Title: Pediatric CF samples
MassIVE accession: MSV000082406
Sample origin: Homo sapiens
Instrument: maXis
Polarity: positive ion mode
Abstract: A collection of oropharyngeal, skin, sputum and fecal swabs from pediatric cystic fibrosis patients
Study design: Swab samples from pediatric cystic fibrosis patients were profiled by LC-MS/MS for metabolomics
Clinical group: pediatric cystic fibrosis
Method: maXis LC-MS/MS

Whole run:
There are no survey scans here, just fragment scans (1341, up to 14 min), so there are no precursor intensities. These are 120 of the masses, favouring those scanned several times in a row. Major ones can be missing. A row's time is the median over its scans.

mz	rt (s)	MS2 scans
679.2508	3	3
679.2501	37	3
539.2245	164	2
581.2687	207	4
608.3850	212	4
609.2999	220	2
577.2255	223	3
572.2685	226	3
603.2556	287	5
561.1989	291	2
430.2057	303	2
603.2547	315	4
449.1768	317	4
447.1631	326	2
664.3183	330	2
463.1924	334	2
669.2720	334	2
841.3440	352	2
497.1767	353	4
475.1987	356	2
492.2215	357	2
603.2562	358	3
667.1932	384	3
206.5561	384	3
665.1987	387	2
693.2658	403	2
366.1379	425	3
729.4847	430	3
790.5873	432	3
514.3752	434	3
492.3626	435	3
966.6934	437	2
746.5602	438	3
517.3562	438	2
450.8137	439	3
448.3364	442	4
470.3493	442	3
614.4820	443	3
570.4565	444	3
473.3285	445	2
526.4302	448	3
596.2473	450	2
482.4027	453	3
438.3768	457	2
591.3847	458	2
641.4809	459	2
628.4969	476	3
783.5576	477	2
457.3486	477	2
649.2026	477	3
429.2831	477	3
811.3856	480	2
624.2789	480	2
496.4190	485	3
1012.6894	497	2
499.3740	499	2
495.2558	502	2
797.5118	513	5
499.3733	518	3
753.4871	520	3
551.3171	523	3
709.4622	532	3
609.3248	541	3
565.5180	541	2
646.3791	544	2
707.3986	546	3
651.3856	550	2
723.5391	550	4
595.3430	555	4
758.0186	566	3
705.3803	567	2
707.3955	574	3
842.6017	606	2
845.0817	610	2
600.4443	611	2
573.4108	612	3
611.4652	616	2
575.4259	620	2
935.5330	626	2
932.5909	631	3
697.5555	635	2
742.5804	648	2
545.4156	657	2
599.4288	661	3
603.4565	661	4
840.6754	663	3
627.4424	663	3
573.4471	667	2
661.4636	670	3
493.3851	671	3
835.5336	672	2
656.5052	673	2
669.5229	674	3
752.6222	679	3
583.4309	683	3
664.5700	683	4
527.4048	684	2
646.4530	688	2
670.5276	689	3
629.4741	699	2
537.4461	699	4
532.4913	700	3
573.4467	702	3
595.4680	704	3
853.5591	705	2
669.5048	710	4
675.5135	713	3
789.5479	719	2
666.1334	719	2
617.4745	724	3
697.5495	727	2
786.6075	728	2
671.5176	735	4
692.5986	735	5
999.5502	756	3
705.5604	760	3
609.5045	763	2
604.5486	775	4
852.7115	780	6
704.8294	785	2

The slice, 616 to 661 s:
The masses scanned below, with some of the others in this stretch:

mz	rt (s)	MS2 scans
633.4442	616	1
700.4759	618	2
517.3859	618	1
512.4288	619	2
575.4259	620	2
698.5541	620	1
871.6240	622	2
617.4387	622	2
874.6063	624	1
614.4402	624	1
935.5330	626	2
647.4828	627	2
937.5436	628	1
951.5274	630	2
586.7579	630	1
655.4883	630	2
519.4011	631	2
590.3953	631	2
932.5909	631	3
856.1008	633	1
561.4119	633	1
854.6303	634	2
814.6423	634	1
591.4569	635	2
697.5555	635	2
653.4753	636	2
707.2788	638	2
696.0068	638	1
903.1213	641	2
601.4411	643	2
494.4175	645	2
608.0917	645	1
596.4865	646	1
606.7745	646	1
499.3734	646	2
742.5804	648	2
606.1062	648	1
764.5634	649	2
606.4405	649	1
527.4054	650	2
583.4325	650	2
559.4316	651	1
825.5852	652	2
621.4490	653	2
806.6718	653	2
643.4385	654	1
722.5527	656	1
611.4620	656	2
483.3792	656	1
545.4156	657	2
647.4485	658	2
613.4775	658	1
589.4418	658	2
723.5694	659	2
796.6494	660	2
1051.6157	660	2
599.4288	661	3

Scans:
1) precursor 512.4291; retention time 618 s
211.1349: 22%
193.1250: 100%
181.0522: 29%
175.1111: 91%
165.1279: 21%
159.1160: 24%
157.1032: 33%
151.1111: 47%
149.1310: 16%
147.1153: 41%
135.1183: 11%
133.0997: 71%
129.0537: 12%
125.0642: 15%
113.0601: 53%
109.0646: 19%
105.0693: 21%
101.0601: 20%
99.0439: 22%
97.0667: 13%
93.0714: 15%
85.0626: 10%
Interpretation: Ion formula probably C30H58NO5+. A better scan would help confirm this.

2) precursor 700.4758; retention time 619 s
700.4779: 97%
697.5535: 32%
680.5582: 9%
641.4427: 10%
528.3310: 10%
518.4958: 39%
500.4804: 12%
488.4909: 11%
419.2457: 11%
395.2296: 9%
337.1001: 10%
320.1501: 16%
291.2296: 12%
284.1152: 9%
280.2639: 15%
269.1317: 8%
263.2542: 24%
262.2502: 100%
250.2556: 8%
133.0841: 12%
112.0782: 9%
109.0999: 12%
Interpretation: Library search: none. Formula: undetermined.

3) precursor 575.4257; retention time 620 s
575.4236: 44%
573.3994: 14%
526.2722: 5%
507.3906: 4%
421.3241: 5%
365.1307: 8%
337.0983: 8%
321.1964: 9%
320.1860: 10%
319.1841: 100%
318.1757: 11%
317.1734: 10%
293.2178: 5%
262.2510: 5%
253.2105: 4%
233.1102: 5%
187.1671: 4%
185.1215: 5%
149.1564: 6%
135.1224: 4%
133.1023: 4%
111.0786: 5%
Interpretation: Ion formula probably C35H59O6+. A better scan would help confirm this. Much of the strong signal is not assigned to this ion.

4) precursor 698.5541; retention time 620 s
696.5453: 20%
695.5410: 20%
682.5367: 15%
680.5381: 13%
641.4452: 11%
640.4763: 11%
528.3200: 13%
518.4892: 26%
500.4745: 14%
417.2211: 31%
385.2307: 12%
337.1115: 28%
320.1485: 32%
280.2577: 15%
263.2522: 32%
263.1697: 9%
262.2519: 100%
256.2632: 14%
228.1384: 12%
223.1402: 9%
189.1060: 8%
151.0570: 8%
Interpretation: Probably HexCer 34:2;O2, C40H75NO8, as [M+H]+. Estimated probability 0.75.
Peak formulas, by exact mass: 682.5367 C40H74O8+• | 640.4763 C36H66NO8+ (loss of C4H10) | 518.4892 C34H64NO2+ | 320.1485 C17H22NO5+ | 262.2519 C18H32N+ | 256.2632 C16H34NO+ | 228.1384 C15H18NO+

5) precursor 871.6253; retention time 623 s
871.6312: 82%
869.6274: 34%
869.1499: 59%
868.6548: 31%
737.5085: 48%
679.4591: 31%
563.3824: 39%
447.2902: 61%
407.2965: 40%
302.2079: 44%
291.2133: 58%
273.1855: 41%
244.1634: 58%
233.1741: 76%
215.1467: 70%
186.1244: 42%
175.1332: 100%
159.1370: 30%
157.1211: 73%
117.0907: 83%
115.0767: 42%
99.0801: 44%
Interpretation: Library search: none. Formula: undetermined. Fragments with one fitting formula: 117.0907 C6H13O2+.

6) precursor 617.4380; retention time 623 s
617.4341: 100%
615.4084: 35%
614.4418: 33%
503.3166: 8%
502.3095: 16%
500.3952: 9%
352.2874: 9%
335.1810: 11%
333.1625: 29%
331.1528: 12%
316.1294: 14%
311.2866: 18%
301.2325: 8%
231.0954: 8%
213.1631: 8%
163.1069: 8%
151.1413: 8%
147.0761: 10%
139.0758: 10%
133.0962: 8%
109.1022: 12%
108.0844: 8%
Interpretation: Ion formula probably C35H62NaO7+. Another ion of the same compound would help confirm this.

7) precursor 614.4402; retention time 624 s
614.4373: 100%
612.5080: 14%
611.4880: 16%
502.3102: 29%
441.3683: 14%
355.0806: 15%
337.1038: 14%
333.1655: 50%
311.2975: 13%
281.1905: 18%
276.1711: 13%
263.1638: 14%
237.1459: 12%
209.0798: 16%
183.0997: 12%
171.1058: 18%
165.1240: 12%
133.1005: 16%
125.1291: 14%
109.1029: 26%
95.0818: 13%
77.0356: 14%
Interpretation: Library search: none. Formula: undetermined. Fragments with one fitting formula: 133.1005 C10H13+.

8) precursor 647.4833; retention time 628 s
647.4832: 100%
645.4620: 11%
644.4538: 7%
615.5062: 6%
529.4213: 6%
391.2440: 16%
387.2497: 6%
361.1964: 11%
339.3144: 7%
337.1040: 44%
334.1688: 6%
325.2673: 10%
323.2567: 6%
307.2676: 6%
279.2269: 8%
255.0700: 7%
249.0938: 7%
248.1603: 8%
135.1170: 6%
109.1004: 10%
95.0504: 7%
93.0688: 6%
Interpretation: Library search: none. Formula: undetermined. Fragments with one fitting formula: 135.1170 C10H15+, 109.1004 C8H13+, 93.0688 C7H9+.

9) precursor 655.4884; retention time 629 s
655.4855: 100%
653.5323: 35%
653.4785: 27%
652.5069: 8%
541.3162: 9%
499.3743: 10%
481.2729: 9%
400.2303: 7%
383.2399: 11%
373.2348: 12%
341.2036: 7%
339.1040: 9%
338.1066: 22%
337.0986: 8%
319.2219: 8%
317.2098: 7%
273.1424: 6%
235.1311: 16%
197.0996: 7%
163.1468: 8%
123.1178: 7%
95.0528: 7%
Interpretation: Ion formula probably C39H68NaO6+. This spectrum alone may not be enough to confirm it.

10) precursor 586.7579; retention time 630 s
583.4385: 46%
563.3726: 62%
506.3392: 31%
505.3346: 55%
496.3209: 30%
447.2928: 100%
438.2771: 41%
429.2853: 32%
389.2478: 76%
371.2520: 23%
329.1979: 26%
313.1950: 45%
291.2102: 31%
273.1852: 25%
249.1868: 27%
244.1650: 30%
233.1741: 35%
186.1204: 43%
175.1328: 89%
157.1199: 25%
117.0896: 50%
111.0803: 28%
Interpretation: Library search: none. Formula: undetermined. Fragments with one fitting formula: 111.0803 C7H11O+.

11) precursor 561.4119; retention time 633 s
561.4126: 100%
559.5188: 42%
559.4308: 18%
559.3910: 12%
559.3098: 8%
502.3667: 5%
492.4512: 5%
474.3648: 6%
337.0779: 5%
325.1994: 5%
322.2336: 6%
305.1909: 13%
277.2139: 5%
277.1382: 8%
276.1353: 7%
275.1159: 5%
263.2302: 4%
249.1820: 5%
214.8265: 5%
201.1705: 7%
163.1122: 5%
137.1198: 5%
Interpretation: Ion formula probably C34H57O6+. A better scan would help confirm this.

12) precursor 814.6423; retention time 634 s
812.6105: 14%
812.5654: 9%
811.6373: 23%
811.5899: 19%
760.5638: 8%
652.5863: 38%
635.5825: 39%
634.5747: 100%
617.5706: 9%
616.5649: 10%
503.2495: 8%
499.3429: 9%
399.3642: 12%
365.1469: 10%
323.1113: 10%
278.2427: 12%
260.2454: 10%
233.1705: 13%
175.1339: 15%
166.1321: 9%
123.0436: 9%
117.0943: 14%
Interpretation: Probably HexCer 40:2;O4, C46H87NO10, as [M+H]+. A better scan would help confirm this. Estimated probability 0.71.
Peak formulas, by exact mass: 652.5863 C40H78NO5+ | 634.5747 C40H76NO4+ | 617.5706 C37H77O6+ | 616.5649 C40H74NO3+ | 323.1113 C16H19O7+ | 123.0436 C7H7O2+

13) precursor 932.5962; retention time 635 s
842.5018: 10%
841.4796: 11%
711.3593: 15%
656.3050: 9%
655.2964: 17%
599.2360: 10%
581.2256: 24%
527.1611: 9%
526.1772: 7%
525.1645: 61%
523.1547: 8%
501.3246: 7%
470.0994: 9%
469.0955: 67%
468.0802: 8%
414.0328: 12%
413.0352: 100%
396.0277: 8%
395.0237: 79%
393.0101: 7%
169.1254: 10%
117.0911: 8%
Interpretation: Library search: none. Formula: undetermined. Fragments with one fitting formula: 117.0911 C6H13O2+.

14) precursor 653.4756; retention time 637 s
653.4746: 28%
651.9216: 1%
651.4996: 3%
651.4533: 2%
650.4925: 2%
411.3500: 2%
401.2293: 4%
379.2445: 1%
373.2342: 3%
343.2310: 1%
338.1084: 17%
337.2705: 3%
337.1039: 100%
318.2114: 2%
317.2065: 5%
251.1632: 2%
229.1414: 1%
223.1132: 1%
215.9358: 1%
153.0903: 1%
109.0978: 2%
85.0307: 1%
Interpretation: Ion formula probably C39H66NaO6+.

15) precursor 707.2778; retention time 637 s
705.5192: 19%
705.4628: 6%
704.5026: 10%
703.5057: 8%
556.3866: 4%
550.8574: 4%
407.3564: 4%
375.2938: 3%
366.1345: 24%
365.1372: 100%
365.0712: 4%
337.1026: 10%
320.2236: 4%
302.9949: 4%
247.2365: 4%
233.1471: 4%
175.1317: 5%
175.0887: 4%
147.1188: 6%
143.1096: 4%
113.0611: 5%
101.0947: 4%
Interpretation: Ion formula probably C40H44NaO10+. A better scan would help confirm this. Estimated probability 0.75.
Peak formulas, by exact mass: 365.1372 C22H21O5+ | 337.1026 C18H18NaO5+ | 175.1317 C9H19O3+

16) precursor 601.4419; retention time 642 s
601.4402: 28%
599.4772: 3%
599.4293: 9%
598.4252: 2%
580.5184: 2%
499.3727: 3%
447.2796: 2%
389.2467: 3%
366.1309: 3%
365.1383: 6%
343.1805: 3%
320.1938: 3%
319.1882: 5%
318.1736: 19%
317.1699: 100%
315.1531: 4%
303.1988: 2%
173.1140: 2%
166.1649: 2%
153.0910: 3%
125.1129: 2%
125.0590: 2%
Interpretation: Ion formula probably C37H61O6+. A better scan would help confirm this. Much of the strong signal is not assigned to this ion.

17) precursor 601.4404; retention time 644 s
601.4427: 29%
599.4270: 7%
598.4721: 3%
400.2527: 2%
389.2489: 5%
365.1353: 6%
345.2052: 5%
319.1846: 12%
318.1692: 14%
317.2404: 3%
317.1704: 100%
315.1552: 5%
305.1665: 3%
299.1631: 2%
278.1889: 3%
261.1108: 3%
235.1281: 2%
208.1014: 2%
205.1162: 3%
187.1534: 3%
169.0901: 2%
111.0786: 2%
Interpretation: Ion formula probably C35H62NaO6+. Another ion of the same compound would help confirm this. Estimated probability 0.73.
Peak formulas, by exact mass: 601.4427 C35H62NaO6+ (precursor) | 317.1704 C17H26NaO4+ | 315.1552 C17H24NaO4+

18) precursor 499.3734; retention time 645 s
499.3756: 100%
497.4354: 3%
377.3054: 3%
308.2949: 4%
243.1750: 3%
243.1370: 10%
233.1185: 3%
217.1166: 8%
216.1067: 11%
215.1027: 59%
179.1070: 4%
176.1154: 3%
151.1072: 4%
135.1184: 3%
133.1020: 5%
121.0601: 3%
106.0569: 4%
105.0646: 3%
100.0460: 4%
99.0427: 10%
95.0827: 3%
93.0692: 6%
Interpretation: Ion formula probably C30H52NaO4+. Estimated probability 0.69.
Peak formulas, by exact mass: 499.3756 C30H52NaO4+ (precursor) | 377.3054 C24H41O3+ | 243.1370 C16H19O2+ | 215.1027 C12H16NaO2+ | 179.1070 C11H15O2+ | 93.0692 C7H9+
Structure candidates for C30H52O4 [M+Na]+, most likely first: Protopanaxatriol, CC(C)=CCCC(C)(O)C1CCC2(C)C1C(O)CC1C3(C)CCC(O)C(C)(C)C3C(O)CC12C: 10% | not listed: 90%

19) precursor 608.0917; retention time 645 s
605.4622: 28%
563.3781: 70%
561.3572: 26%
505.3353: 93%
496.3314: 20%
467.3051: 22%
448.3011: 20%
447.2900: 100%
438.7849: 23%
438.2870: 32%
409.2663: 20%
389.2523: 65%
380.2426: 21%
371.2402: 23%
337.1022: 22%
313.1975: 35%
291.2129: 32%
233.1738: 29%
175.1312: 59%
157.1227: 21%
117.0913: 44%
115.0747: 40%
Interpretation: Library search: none. Formula: undetermined. Fragments with one fitting formula: 157.1227 C9H17O2+, 117.0913 C6H13O2+.

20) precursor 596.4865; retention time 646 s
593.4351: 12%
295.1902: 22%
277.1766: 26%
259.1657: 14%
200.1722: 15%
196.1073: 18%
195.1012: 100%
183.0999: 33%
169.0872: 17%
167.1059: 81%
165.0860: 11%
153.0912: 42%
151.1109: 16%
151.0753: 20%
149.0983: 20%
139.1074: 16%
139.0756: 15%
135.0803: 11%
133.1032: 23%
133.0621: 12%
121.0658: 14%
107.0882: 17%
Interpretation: C35H66NO6+; most likely C35H62O6 as [M+NH4]+. No structure assigned. A better scan would help confirm this. Estimated probability 0.88.
Peak formulas, by exact mass: 295.1902 C17H27O4+ | 195.1012 C11H15O3+ | 169.0872 C12H11N+• | 167.1059 C10H15O2+ | 153.0912 C9H13O2+ | 151.1109 C10H15O+ | 151.0753 C9H11O2+ | 139.0756 C8H11O2+ | 135.0803 C9H11O+

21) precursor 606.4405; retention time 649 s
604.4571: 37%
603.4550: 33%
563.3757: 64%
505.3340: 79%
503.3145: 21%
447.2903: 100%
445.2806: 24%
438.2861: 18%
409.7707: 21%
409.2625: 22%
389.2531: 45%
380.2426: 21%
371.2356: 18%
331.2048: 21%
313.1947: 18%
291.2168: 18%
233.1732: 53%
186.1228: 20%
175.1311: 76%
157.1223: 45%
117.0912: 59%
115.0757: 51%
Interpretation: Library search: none. Formula: undetermined. Fragments with one fitting formula: 157.1223 C9H17O2+, 117.0912 C6H13O2+, 115.0757 C6H11O2+.

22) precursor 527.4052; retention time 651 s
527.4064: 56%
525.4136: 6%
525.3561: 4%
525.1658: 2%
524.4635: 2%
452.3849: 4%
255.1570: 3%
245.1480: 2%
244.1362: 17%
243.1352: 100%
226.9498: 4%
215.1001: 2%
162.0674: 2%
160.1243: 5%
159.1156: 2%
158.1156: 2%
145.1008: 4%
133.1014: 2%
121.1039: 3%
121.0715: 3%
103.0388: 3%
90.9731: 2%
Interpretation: Ion formula probably C32H56NaO4+. Estimated probability 0.54.
Peak formulas, by exact mass: 527.4064 C32H56NaO4+ (precursor) | 243.1352 C14H20NaO2+

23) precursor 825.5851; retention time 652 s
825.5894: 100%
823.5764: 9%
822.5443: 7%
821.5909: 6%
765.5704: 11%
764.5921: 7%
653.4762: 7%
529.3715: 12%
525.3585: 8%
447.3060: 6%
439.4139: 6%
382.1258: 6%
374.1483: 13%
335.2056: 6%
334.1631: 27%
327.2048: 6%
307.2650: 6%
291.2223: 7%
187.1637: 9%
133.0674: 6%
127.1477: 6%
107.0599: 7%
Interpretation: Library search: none. Formula: undetermined. Fragments with one fitting formula: 127.1477 C9H19+, 107.0599 C6H7N2+.

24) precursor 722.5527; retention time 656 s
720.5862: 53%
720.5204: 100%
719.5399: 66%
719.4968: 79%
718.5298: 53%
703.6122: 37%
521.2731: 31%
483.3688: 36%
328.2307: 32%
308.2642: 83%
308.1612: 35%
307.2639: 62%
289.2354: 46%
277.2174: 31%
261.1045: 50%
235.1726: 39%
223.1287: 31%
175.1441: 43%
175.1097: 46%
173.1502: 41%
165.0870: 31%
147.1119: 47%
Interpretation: Ion formula probably C40H77NNaO8+. Another ion of the same compound would help confirm this. Much of the strong signal is not assigned to this ion.

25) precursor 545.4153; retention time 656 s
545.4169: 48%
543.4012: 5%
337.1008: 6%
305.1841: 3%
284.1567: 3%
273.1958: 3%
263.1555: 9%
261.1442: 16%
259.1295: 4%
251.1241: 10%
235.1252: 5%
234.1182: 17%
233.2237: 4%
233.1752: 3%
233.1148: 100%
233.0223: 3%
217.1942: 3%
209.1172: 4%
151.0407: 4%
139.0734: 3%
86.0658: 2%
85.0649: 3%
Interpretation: C32H58NaO5+; most likely C32H58O5 as [M+Na]+. No structure assigned. A better scan would help confirm this. Estimated probability 0.77.
Peak formulas, by exact mass: 545.4169 C32H58NaO5+ (precursor) | 261.1442 C14H22NaO3+ | 251.1241 C12H20NaO4+ | 233.1148 C12H18NaO3+

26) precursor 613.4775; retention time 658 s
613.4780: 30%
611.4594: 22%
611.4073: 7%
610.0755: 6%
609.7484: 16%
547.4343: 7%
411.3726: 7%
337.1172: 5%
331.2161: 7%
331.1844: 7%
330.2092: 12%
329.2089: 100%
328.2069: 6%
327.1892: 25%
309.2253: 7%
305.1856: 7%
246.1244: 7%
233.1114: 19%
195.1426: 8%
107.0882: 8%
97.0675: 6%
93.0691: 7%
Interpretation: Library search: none. Candidate ion formulas, none certain: C34H65N2O7+, score 0.22. Fragments with one fitting formula: 93.0691 C7H9+.

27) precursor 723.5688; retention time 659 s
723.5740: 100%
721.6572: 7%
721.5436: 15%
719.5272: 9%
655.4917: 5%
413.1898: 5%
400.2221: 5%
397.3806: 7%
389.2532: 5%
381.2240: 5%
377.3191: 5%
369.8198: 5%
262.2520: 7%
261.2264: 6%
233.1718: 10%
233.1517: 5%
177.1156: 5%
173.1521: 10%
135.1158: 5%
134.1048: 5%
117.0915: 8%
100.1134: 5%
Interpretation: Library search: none. Formula: undetermined. Fragments with one fitting formula: 135.1158 C10H15+, 117.0915 C6H13O2+.

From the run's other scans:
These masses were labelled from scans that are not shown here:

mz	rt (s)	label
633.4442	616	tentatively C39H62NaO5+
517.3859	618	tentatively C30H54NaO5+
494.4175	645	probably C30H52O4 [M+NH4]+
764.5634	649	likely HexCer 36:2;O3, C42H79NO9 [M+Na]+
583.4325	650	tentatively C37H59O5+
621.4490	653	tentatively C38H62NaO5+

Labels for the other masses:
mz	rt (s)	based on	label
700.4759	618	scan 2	unknown
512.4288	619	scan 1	tentatively C30H58NO5+
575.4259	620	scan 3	tentatively C35H59O6+ (the spectrum may be mixed)
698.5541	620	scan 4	likely HexCer 34:2;O2, C40H75NO8 [M+H]+
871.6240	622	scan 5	unknown
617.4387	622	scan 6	tentatively C35H62NaO7+
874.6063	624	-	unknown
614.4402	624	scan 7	unknown
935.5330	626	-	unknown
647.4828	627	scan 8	unknown
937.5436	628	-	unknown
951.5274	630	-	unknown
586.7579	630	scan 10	unknown
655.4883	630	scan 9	tentatively C39H68NaO6+
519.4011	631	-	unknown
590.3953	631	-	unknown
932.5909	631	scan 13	unknown
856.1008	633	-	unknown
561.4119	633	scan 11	tentatively C34H57O6+
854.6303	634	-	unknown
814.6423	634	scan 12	likely HexCer 40:2;O4, C46H87NO10 [M+H]+
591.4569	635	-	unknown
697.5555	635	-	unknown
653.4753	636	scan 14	tentatively C39H66NaO6+
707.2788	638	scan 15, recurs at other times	tentatively C40H44NaO10+ (perhaps background, or a peak's tail)
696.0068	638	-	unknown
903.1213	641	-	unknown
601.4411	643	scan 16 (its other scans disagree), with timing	tentatively C37H61O6+ (the spectrum may be mixed), though it may just be [M+Na]+ of the molecule that gives 596.4865 (C35H62O6)
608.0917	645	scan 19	unknown
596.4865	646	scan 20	probably C35H62O6 [M+NH4]+
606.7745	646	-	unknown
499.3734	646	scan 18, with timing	probably [M+Na]+ of the molecule that gives 494.4175 (C30H52O4)
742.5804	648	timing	probably [M+H]+ of the molecule that gives 764.5634 (likely HexCer 36:2;O3)
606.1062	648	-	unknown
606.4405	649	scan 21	unknown
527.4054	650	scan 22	tentatively C32H56NaO4+
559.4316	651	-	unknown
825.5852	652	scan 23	unknown
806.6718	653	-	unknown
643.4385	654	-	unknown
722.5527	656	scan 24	tentatively C40H77NNaO8+ (the spectrum may be mixed)
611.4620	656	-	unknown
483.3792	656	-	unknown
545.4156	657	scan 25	probably C32H58O5 [M+Na]+
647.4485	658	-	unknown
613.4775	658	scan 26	unknown
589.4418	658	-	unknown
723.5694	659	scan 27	unknown
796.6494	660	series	likely a PEG-type polymer or detergent, one of a series 44.026 Da apart in neutral mass
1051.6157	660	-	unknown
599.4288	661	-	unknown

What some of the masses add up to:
- At 645 s, 2 masses probably come from one molecule, C30H52O4: 494.4175 [M+NH4]+ and 499.3734 [M+Na]+.
- At 649 s, 2 masses probably come from one molecule, likely HexCer 36:2;O3 (C42H79NO9): 764.5634 [M+Na]+ and 742.5804 [M+H]+.